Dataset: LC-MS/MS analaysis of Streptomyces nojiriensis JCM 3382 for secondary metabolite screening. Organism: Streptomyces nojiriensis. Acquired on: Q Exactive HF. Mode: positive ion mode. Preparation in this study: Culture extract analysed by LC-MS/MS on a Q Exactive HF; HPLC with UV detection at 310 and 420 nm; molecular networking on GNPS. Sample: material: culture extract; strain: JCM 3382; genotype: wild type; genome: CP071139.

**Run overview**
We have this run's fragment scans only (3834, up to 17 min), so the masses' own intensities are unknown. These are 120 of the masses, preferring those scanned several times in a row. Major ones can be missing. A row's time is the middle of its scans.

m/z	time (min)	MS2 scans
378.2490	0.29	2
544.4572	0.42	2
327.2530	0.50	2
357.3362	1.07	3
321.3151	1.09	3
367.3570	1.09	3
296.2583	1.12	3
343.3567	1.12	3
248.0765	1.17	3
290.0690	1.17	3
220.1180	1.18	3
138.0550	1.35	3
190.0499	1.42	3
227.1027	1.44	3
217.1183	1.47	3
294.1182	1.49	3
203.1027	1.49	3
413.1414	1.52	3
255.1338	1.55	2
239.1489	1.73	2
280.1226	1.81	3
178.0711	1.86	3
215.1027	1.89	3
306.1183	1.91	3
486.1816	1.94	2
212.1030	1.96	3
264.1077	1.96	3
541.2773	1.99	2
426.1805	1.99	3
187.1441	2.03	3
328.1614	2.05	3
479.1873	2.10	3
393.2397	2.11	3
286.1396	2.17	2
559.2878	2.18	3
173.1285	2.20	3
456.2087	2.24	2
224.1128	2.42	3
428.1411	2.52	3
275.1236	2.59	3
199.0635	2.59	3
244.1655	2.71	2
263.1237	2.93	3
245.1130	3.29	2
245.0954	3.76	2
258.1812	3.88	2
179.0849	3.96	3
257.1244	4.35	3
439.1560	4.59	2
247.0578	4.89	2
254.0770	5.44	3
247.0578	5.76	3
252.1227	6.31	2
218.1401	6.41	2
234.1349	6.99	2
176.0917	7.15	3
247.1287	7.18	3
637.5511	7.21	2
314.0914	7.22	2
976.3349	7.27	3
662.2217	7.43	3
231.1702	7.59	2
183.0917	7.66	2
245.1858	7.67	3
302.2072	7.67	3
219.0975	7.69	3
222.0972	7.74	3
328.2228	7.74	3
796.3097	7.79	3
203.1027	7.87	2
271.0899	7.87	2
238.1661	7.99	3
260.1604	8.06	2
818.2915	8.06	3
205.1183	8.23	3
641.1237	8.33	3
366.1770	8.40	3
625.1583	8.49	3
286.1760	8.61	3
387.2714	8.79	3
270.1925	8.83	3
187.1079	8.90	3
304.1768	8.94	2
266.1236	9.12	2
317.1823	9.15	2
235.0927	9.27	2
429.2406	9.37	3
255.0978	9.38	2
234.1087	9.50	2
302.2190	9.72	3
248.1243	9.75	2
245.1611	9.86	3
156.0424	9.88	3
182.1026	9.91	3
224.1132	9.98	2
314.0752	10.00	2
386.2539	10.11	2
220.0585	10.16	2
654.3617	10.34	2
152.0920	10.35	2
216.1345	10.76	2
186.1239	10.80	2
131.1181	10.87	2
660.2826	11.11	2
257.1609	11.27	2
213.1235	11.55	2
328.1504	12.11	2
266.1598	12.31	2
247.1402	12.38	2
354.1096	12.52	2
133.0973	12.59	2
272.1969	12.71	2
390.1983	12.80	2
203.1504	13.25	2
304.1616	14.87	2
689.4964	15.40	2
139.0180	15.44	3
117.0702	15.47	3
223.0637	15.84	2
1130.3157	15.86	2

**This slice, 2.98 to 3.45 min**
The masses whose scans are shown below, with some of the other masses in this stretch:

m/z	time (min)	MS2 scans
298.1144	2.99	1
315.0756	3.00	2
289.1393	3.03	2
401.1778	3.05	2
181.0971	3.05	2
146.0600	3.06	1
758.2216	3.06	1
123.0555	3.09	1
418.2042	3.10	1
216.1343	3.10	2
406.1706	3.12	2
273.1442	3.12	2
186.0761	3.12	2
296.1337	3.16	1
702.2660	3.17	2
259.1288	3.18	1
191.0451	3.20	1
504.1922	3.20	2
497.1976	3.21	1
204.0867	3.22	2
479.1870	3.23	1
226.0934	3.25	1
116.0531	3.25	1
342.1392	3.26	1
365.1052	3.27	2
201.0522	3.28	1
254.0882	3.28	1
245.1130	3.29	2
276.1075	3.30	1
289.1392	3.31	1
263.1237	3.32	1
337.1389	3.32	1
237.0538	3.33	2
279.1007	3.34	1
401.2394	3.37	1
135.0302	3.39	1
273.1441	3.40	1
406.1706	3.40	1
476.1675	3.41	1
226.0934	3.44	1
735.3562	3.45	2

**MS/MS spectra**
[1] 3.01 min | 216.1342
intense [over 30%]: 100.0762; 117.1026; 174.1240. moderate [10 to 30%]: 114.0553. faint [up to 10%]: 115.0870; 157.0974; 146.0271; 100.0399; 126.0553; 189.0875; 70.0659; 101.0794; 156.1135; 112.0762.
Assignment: Likely formula C9H17N3O3 ([M+H]+, ion C9H18N3O3+). Confidence 0.99. Likely class: Carboxylic acids and derivatives.
Ranked candidates for C9H17N3O3 [M+H]+:
- 2-acetamido-N-(3-acetamidopropyl)acetamide, CC(=O)NCCCNC(=O)CNC(C)=O: 0.22
- something else: 0.78
Peak assignments:
- 70.0659: C4H8N+
- 100.0399: C4H6NO2+
- 100.0762: C5H10NO+
- 112.0762: C6H10NO+
- 114.0553: C5H8NO2+
- 115.0870: C5H11N2O+
- 117.1026: C5H13N2O+
- 126.0553: C6H8NO2+
- 156.1135: C7H14N3O+
- 157.0974: C7H13N2O2+
- 174.1240: C7H16N3O2+

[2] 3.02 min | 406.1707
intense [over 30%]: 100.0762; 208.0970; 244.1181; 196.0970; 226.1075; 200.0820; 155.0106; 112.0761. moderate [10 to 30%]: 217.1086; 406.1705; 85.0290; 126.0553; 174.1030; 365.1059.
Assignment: Ion formula C17H28NO10+; adduct and structure open. Confidence 0.99.
Peak assignments:
- 85.0290: C4H5O2+
- 100.0762: C5H10NO+
- 112.0761: C6H10NO+
- 126.0553: C6H8NO2+
- 196.0970: C10H14NO3+
- 208.0970: C11H14NO3+
- 217.1086: C10H17O5+
- 226.1075: C11H16NO4+
- 244.1181: C11H18NO5+
- 406.1705: C17H28NO10+ (precursor)

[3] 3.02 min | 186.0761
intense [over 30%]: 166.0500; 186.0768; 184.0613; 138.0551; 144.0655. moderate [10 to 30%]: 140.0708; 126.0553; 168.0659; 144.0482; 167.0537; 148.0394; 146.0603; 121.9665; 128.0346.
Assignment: Ion formula C8H12NO4+; adduct and structure open.

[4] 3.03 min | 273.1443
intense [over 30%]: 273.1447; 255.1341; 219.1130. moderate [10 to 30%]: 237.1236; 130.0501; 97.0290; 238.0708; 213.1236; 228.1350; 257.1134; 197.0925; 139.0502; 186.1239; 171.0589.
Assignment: Likely formula C12H20N2O5 ([M+H]+, ion C12H21N2O5+). Confidence 0.96.
Peak assignments:
- 97.0290: C5H5O2+
- 130.0501: C5H8NO3+
- 139.0502: C6H7N2O2+
- 197.0925: C9H13N2O3+
- 213.1236: C10H17N2O3+
- 219.1130: C12H15N2O2+
- 237.1236: C12H17N2O3+
- 255.1341: C12H19N2O4+
- 257.1134: C11H17N2O5+
- 273.1447: C12H21N2O5+ (precursor)

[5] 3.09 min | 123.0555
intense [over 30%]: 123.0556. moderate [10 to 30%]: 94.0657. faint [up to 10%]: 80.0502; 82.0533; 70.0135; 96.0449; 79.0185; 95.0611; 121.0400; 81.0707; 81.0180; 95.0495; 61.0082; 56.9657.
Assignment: Best ion formula, uncertain: C6H7N2O+. Possibly formed in the source.

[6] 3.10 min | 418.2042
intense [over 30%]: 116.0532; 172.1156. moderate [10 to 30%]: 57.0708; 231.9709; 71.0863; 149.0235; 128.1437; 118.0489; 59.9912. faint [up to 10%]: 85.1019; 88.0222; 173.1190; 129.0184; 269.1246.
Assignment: Low-mass fragments fit 129.0184 C5H5O4+, 128.1437 C8H18N+, 85.1019 C6H13+. Ranked ion formulas (unconfirmed): C23H32NO4S+, score 0.47.

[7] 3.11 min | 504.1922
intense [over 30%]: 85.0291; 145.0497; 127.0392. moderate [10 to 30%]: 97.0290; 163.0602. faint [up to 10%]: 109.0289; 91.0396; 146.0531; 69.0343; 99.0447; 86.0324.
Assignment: Likely formula C18H30O15 ([M+NH4]+, ion C18H34NO15+). Confidence 0.98. Likely class: Organooxygen compounds.
Peak assignments:
- 69.0343: C4H5O+
- 85.0291: C4H5O2+
- 91.0396: C3H7O3+
- 97.0290: C5H5O2+
- 109.0289: C6H5O2+
- 127.0392: C6H7O3+
- 145.0497: C6H9O4+
- 163.0602: C6H11O5+

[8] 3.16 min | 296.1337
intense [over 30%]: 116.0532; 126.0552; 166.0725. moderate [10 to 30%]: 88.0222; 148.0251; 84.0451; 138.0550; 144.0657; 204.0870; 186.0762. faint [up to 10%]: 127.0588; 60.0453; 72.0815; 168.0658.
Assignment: Low-mass fragments fit 166.0725 C6H8N5O+, 144.0657 C6H10NO3+, 126.0552 C6H8NO2+, 84.0451 C4H6NO+.

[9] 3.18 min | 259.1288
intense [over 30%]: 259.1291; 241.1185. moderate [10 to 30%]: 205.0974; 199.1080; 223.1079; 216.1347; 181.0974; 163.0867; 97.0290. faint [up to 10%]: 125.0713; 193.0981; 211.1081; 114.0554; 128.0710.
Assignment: Likely formula C11H18N2O5 ([M+H]+, ion C11H19N2O5+). Confidence 0.95.
Peak assignments:
- 97.0290: C5H5O2+
- 114.0554: C5H8NO2+
- 125.0713: C6H9N2O+
- 128.0710: C6H10NO2+
- 163.0867: C9H11N2O+
- 181.0974: C9H13N2O2+
- 193.0981: C10H13N2O2+
- 199.1080: C9H15N2O3+
- 205.0974: C11H13N2O2+
- 211.1081: C10H15N2O3+
- 223.1079: C11H15N2O3+
- 241.1185: C11H17N2O4+
- 259.1291: C11H19N2O5+ (precursor)

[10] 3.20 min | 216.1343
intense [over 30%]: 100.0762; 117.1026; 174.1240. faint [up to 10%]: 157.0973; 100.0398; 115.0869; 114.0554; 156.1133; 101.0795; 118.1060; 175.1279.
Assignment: Ion formula C9H18N3O3+; adduct and structure open. Confidence 1.00. Likely class: Carboxylic acids and derivatives.
Peak assignments:
- 100.0398: C4H6NO2+
- 100.0762: C5H10NO+
- 114.0554: C5H8NO2+
- 115.0869: C5H11N2O+
- 117.1026: C5H13N2O+
- 156.1133: C7H14N3O+
- 157.0973: C7H13N2O2+
- 174.1240: C7H16N3O2+

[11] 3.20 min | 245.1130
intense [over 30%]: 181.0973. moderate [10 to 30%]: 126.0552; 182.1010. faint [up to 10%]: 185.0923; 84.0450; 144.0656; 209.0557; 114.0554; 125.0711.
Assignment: Best ion formula, uncertain: C10H17N2O5+. Confidence 0.78.
Peak assignments:
- 84.0450: C4H6NO+
- 126.0552: C6H8NO2+
- 144.0656: C6H10NO3+
- 181.0973: C9H13N2O2+
- 185.0923: C8H13N2O3+

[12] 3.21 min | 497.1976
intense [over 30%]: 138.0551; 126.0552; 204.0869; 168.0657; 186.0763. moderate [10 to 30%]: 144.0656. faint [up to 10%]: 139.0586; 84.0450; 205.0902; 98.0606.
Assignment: C19H32N2O13, seen as [M+H]+. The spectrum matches (NAG)(NAM)-None, CC(=O)NC1C(OC2C(CO)OC(O)C(NC(C)=O)C2OC(C)C(=O)O)OC(CO)C(O)C1O (MSI level 2). Compound class: Organooxygen compounds.
Peak assignments:
- 84.0450: C4H6NO+
- 98.0606: C5H8NO+
- 126.0552: C6H8NO2+
- 138.0551: C7H8NO2+
- 144.0656: C6H10NO3+
- 168.0657: C8H10NO3+
- 186.0763: C8H12NO4+
- 204.0869: C8H14NO5+ HexNAc oxonium

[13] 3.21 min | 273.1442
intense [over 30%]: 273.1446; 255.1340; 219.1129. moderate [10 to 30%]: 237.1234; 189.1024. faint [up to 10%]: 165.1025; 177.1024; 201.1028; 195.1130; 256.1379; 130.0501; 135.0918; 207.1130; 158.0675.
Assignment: Likely formula C12H20N2O5 ([M+H]+, ion C12H21N2O5+). Confidence 0.98.
Peak assignments:
- 130.0501: C5H8NO3+
- 135.0918: C8H11N2+
- 165.1025: C9H13N2O+
- 177.1024: C10H13N2O+
- 189.1024: C11H13N2O+
- 195.1130: C10H15N2O2+
- 201.1028: C12H13N2O+
- 207.1130: C11H15N2O2+
- 219.1129: C12H15N2O2+
- 237.1234: C12H17N2O3+
- 255.1340: C12H19N2O4+
- 273.1446: C12H21N2O5+ (precursor)

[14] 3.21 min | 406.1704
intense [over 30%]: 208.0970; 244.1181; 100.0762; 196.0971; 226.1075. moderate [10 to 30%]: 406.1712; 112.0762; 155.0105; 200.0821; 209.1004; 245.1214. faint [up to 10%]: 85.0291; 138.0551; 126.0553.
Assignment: Ion formula C17H28NO10+; adduct and structure open. Confidence 0.99.
Peak assignments:
- 85.0291: C4H5O2+
- 100.0762: C5H10NO+
- 112.0762: C6H10NO+
- 126.0553: C6H8NO2+
- 138.0551: C7H8NO2+
- 196.0971: C10H14NO3+
- 208.0970: C11H14NO3+
- 226.1075: C11H16NO4+
- 244.1181: C11H18NO5+
- 406.1712: C17H28NO10+ (precursor)

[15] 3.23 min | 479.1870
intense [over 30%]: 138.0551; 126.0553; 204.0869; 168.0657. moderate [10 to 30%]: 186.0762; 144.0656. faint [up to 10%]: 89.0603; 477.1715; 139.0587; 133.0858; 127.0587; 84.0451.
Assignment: Likely (NAG)(NAM)-None, CC(=O)NC1C(OC2C(CO)OC(O)C(NC(C)=O)C2OC(C)C(=O)O)OC(CO)C(O)C1O or a close isomer (C19H32N2O13, [M+H-H2O]+). Confidence 0.80. Likely class: Organooxygen compounds.
Ranked candidates:
- (NAG)(NAM)-None, CC(=O)NC1C(OC2C(CO)OC(O)C(NC(C)=O)C2OC(C)C(=O)O)OC(CO)C(O)C1O as [M+H-H2O]+: 0.47
- (NAG)(anNAM)-None, CC(=O)NC1C(OC2C3COC(O3)C(NC(C)=O)C2OC(C)C(=O)O)OC(CO)C(O)C1O as [M+H]+: 0.07
- beta-MurNAc-(1->4)-GlcpNAc, CC(=O)NC1C(O)OC(CO)C(OC2OC(CO)C(O)C(OC(C)C(=O)O)C2NC(C)=O)C1O as [M+H-H2O]+: 0.07
- CC(=O)NC1C(OC(=O)C(C)OC2C(O)C(CO)OC(O)C2NC(C)=O)OC(CO)C(O)C1O as [M+H-H2O]+: 0.03
- something else: 0.36
Peak assignments:
- 89.0603: C4H9O2+
- 126.0553: C6H8NO2+
- 133.0858: C6H13O3+
- 138.0551: C7H8NO2+
- 144.0656: C6H10NO3+
- 168.0657: C8H10NO3+
- 186.0762: C8H12NO4+
- 204.0869: C8H14NO5+

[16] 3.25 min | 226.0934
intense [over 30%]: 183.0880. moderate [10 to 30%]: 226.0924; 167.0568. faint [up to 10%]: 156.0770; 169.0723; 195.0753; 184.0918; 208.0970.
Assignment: Likely formula C8H11N5O3 ([M+H]+, ion C8H12N5O3+). Confidence 0.80.
Peak assignments:
- 156.0770: C6H10N3O2+
- 167.0568: C6H7N4O2+
- 169.0723: C6H9N4O2+
- 183.0880: C7H11N4O2+
- 226.0924: C8H12N5O3+ (precursor)

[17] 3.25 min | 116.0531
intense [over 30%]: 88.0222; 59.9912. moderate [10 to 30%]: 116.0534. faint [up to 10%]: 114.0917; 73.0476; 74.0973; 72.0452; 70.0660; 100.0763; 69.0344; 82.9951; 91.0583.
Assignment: Likely formula C5H9NS ([M+H]+, ion C5H10NS+). Confidence 0.91.
Ranked candidates for C5H9NS [M+H]+:
- Butyl isothiocyanate, CCCCN=C=S: 0.29
- butyl thiocyanate, CCCCSC#N: 0.07
- 2-isothiocyanatobutane, CCC(C)N=C=S: 0.05
- something else: 0.59
Peak assignments:
- 59.9912: CH2NS+
- 70.0660: C4H8N+
- 88.0222: C3H6NS+
- 116.0534: C5H10NS+ (precursor)

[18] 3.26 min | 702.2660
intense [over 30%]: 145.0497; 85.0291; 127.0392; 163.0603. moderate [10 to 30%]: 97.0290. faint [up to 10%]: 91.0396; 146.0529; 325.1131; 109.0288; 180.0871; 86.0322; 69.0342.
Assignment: Low-mass fragments fit 163.0603 C6H11O5+, 145.0497 C6H9O4+, 127.0392 C6H7O3+, 109.0288 C6H5O2+, 97.0290 C5H5O2+, 91.0396 C3H7O3+, 85.0291 C4H5O2+.

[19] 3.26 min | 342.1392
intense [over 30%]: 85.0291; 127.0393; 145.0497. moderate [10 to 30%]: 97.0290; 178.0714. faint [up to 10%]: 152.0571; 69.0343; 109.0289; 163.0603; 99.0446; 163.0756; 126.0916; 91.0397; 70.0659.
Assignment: Likely formula C12H20O10 ([M+NH4]+, ion C12H24NO10+). Confidence 0.95.
Ranked candidates for C12H20O10 [M+NH4]+:
- bis-fructose 2',1:2,1'-dianhydride, OCC1OC2(COC3(CO2)OC(CO)C(O)C3O)C(O)C1O: 0.11
- OCC1OC(O)C(O)C(O)C1OC1OC2COC(C2O)C1O: 0.10
- OCC1OC2OCC3(OCC(O)C(O)C3O)OC2C(O)C1O: 0.10
- OCC1OC2OC3C(OC(CO)C(O)C3O)OC2C(O)C1O: 0.10
- OCC1OC2OCC3(OC(CO)C(O)C3O)OC2C(O)C1O: 0.09
- something else: 0.50
Peak assignments:
- 69.0343: C4H5O+
- 85.0291: C4H5O2+
- 91.0397: C3H7O3+
- 97.0290: C5H5O2+
- 99.0446: C5H7O2+
- 109.0289: C6H5O2+
- 127.0393: C6H7O3+
- 145.0497: C6H9O4+
- 163.0603: C6H11O5+
- 163.0756: C10H11O2+
- 178.0714: C6H12NO5+

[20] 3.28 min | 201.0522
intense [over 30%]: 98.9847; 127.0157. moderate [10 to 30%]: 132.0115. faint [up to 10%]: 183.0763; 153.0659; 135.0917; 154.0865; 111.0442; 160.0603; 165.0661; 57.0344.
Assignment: Likely formula C5H13O6P ([M+H]+, ion C5H14O6P+). The call may need more than this one scan. Confidence 0.70.
Ranked candidates for C5H13O6P [M+H]+:
- 2,3-dihydroxypropyl ethyl hydrogen phosphate, CCOP(=O)(O)OCC(O)CO: 0.28
- 1,3-dihydroxypropan-2-yl ethyl hydrogen phosphate, CCOP(=O)(O)OC(CO)CO: 0.14
- something else: 0.58
Peak assignments:
- 98.9847: H4O4P+
- 127.0157: C2H8O4P+

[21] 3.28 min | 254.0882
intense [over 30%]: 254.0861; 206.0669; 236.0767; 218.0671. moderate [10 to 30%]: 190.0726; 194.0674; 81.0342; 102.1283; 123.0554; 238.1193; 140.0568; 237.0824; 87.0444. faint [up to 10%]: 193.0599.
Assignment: Precursor loses 2 H2O to 218.0671, C2H4O2 to 194.0674, CH2O2 + H2O to 190.0726. Low-mass fragments fit 123.0554 C6H7N2O+, 87.0444 C4H7O2+.

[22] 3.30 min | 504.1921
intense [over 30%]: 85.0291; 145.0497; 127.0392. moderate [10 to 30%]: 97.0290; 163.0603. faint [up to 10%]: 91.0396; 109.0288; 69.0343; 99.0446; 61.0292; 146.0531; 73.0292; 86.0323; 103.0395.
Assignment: Likely formula C18H30O15 ([M+NH4]+, ion C18H34NO15+). Confidence 0.98. Likely class: Organooxygen compounds.
Peak assignments:
- 61.0292: C2H5O2+
- 69.0343: C4H5O+
- 85.0291: C4H5O2+
- 91.0396: C3H7O3+
- 97.0290: C5H5O2+
- 99.0446: C5H7O2+
- 109.0288: C6H5O2+
- 127.0392: C6H7O3+
- 145.0497: C6H9O4+
- 163.0603: C6H11O5+

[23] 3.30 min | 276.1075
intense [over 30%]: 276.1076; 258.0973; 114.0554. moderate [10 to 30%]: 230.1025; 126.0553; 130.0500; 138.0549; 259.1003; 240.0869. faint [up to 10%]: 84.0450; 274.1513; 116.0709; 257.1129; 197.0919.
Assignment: Likely formula C11H17NO7 ([M+H]+, ion C11H18NO7+). Confidence 0.78.
Peak assignments:
- 84.0450: C4H6NO+
- 114.0554: C5H8NO2+
- 116.0709: C5H10NO2+
- 126.0553: C6H8NO2+
- 130.0500: C5H8NO3+
- 138.0549: C7H8NO2+
- 230.1025: C10H16NO5+
- 240.0869: C11H14NO5+
- 258.0973: C11H16NO6+
- 276.1076: C11H18NO7+ (precursor)

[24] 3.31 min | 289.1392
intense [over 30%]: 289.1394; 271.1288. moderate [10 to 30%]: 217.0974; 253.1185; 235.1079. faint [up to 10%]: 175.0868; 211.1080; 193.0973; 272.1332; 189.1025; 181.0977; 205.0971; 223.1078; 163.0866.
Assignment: Likely formula C12H20N2O6 ([M+H]+, ion C12H21N2O6+). Confidence 0.99. Likely class: Diazines.
Ranked candidates for C12H20N2O6 [M+H]+:
- 4-[6-(2,3,4-trihydroxybutyl)pyrazin-2-yl]butane-1,2,3-triol, OCC(O)C(O)Cc1cncc(CC(O)C(O)CO)n1: 0.13
- 1-[5-(3,4-dihydroxybutyl)pyrazin-2-yl]butane-1,2,3,4-tetrol, OCC(O)CCc1cnc(C(O)C(O)C(O)CO)cn1: 0.09
- 4-[5-(2,3,4-trihydroxybutyl)pyrazin-2-yl]butane-1,2,3-triol, OCC(O)C(O)Cc1cnc(CC(O)C(O)CO)cn1 (in silico): 0.06
- 1-[5-(4,4-dihydroxybutyl)pyrazin-2-yl]butane-1,2,3,4-tetrol, OCC(O)C(O)C(O)c1cnc(CCCC(O)O)cn1: 0.03
- something else: 0.69
Peak assignments:
- 163.0866: C9H11N2O+
- 175.0868: C10H11N2O+
- 181.0977: C9H13N2O2+
- 189.1025: C11H13N2O+
- 193.0973: C10H13N2O2+
- 205.0971: C11H13N2O2+
- 211.1080: C10H15N2O3+
- 217.0974: C12H13N2O2+
- 223.1078: C11H15N2O3+
- 235.1079: C12H15N2O3+
- 253.1185: C12H17N2O4+
- 271.1288: C12H19N2O5+
- 289.1394: C12H21N2O6+ (precursor)

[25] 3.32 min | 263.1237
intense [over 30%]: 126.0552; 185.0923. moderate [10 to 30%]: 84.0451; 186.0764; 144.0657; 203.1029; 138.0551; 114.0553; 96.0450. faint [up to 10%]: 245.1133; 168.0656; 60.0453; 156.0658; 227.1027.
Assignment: Likely formula C10H18N2O6 ([M+H]+, ion C10H19N2O6+). Confidence 0.97.
Peak assignments:
- 60.0453: C2H6NO+
- 84.0451: C4H6NO+
- 96.0450: C5H6NO+
- 114.0553: C5H8NO2+
- 126.0552: C6H8NO2+
- 138.0551: C7H8NO2+
- 144.0657: C6H10NO3+
- 156.0658: C7H10NO3+
- 168.0656: C8H10NO3+
- 185.0923: C8H13N2O3+
- 186.0764: C8H12NO4+
- 203.1029: C8H15N2O4+
- 227.1027: C10H15N2O4+
- 245.1133: C10H17N2O5+

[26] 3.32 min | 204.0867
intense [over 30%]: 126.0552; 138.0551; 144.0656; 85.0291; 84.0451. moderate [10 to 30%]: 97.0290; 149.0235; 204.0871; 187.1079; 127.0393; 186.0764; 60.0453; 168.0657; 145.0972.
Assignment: Ion formula C8H14NO5+; adduct and structure open. Confidence 1.00. Likely class: Organooxygen compounds.
Peak assignments:
- 60.0453: C2H6NO+
- 84.0451: C4H6NO+
- 85.0291: C4H5O2+
- 97.0290: C5H5O2+
- 126.0552: C6H8NO2+
- 127.0393: C6H7O3+
- 138.0551: C7H8NO2+
- 144.0656: C6H10NO3+
- 168.0657: C8H10NO3+
- 186.0764: C8H12NO4+
- 204.0871: C8H14NO5+ (precursor)

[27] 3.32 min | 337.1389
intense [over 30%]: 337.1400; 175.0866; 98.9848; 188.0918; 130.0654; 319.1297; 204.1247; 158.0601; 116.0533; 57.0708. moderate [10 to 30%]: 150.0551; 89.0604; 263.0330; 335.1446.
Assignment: Best ion formula, uncertain: C16H21N2O6+. The call may need more than this one scan. Confidence 0.57.
Peak assignments:
- 57.0708: C4H9+
- 89.0604: C4H9O2+
- 130.0654: C9H8N+
- 150.0551: C8H8NO2+
- 158.0601: C10H8NO+
- 175.0866: C10H11N2O+
- 188.0918: C8H14NO4+
- 319.1297: C16H19N2O5+
- 337.1400: C16H21N2O6+ (precursor)

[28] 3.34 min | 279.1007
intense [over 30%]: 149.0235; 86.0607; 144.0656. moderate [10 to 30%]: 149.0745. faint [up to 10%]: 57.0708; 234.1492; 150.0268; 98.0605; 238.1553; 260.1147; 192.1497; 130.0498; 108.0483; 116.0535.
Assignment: [M+H]+ of C10H18N2O5S; a weak lead is gamma-Glutamylmethionine, CSCCC(NC(=O)CCC(N)C(=O)O)C(=O)O or something close to it. The call may need more than this one scan. Confidence 0.54.
Ranked candidates for C10H18N2O5S [M+H]+:
- gamma-Glutamylmethionine, CSCCC(NC(=O)CCC(N)C(=O)O)C(=O)O: 0.48
- something else: 0.52
Peak assignments:
- 57.0708: C4H9+
- 86.0607: C4H8NO+
- 98.0605: C5H8NO+
- 130.0498: C5H8NO3+
- 144.0656: C6H10NO3+
- 149.0235: C8H5O3+
- 149.0745: C5H13N2OS+

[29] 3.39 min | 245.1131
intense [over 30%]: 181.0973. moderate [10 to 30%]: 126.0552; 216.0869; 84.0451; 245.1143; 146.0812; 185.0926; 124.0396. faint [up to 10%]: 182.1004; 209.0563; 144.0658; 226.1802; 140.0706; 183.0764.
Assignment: Best ion formula, uncertain: C10H17N2O5+. Confidence 0.78.
Peak assignments:
- 84.0451: C4H6NO+
- 124.0396: C6H6NO2+
- 126.0552: C6H8NO2+
- 140.0706: C7H10NO2+
- 144.0658: C6H10NO3+
- 146.0812: C6H12NO3+
- 181.0973: C9H13N2O2+
- 183.0764: C8H11N2O3+
- 185.0926: C8H13N2O3+
- 216.0869: C9H14NO5+
- 245.1143: C10H17N2O5+ (precursor)

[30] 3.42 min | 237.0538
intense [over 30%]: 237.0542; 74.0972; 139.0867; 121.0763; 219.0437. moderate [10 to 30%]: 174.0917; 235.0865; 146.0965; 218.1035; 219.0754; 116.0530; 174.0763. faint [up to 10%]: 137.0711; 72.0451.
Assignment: Precursor loses H2O to 219.0437. Low-mass fragments fit 139.0867 C7H11N2O+, 121.0763 C7H9N2+, 72.0451 C3H6NO+.

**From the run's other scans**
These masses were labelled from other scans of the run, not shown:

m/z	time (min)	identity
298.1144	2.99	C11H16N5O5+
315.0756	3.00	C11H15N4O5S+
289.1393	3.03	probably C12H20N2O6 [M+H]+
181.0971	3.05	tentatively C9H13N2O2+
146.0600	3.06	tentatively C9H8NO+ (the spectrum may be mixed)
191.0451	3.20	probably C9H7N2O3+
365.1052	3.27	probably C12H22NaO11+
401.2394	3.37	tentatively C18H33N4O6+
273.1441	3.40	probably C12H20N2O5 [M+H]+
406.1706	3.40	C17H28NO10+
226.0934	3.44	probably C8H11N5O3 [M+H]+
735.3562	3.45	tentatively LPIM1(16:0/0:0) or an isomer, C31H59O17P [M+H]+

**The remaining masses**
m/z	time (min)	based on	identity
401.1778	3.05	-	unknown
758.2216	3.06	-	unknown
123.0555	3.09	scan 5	tentatively C6H7N2O+
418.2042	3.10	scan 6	unknown
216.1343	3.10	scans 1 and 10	probably C9H17N3O3 [M+H]+
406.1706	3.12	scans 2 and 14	C17H28NO10+
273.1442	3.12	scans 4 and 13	probably C12H20N2O5 [M+H]+
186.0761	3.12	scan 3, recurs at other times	probably C8H12NO4+ (perhaps background, or a peak's tail)
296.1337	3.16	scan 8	unknown
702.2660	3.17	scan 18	unknown
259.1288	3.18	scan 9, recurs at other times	probably C11H18N2O5 [M+H]+ (perhaps background, or a peak's tail)
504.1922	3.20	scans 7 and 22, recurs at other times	probably C18H30O15 [M+NH4]+ (perhaps background, or a peak's tail)
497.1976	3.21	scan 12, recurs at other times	putatively (NAG)(NAM)-None, C19H32N2O13 [M+H]+ (perhaps background, or a peak's tail)
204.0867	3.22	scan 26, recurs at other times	C8H14NO5+ (perhaps background, or a peak's tail)
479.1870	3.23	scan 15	likely (NAG)(NAM)-None or an isomer, C19H32N2O13 [M+H-H2O]+
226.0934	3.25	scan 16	probably C8H11N5O3 [M+H]+
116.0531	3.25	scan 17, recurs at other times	probably C5H9NS [M+H]+ (perhaps background, or a peak's tail)
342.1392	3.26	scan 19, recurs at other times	probably C12H20O10 [M+NH4]+ (perhaps background, or a peak's tail)
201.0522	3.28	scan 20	probably C5H13O6P [M+H]+
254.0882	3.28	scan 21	unknown
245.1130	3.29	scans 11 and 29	tentatively C10H17N2O5+
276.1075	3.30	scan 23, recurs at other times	probably C11H17NO7 [M+H]+ (perhaps background, or a peak's tail)
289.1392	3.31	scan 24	probably C12H20N2O6 [M+H]+
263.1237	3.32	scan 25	probably C10H18N2O6 [M+H]+
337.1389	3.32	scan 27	tentatively C16H21N2O6+
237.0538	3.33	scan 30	unknown
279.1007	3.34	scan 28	tentatively gamma-Glutamylmethionine or an isomer, C10H18N2O5S [M+H]+
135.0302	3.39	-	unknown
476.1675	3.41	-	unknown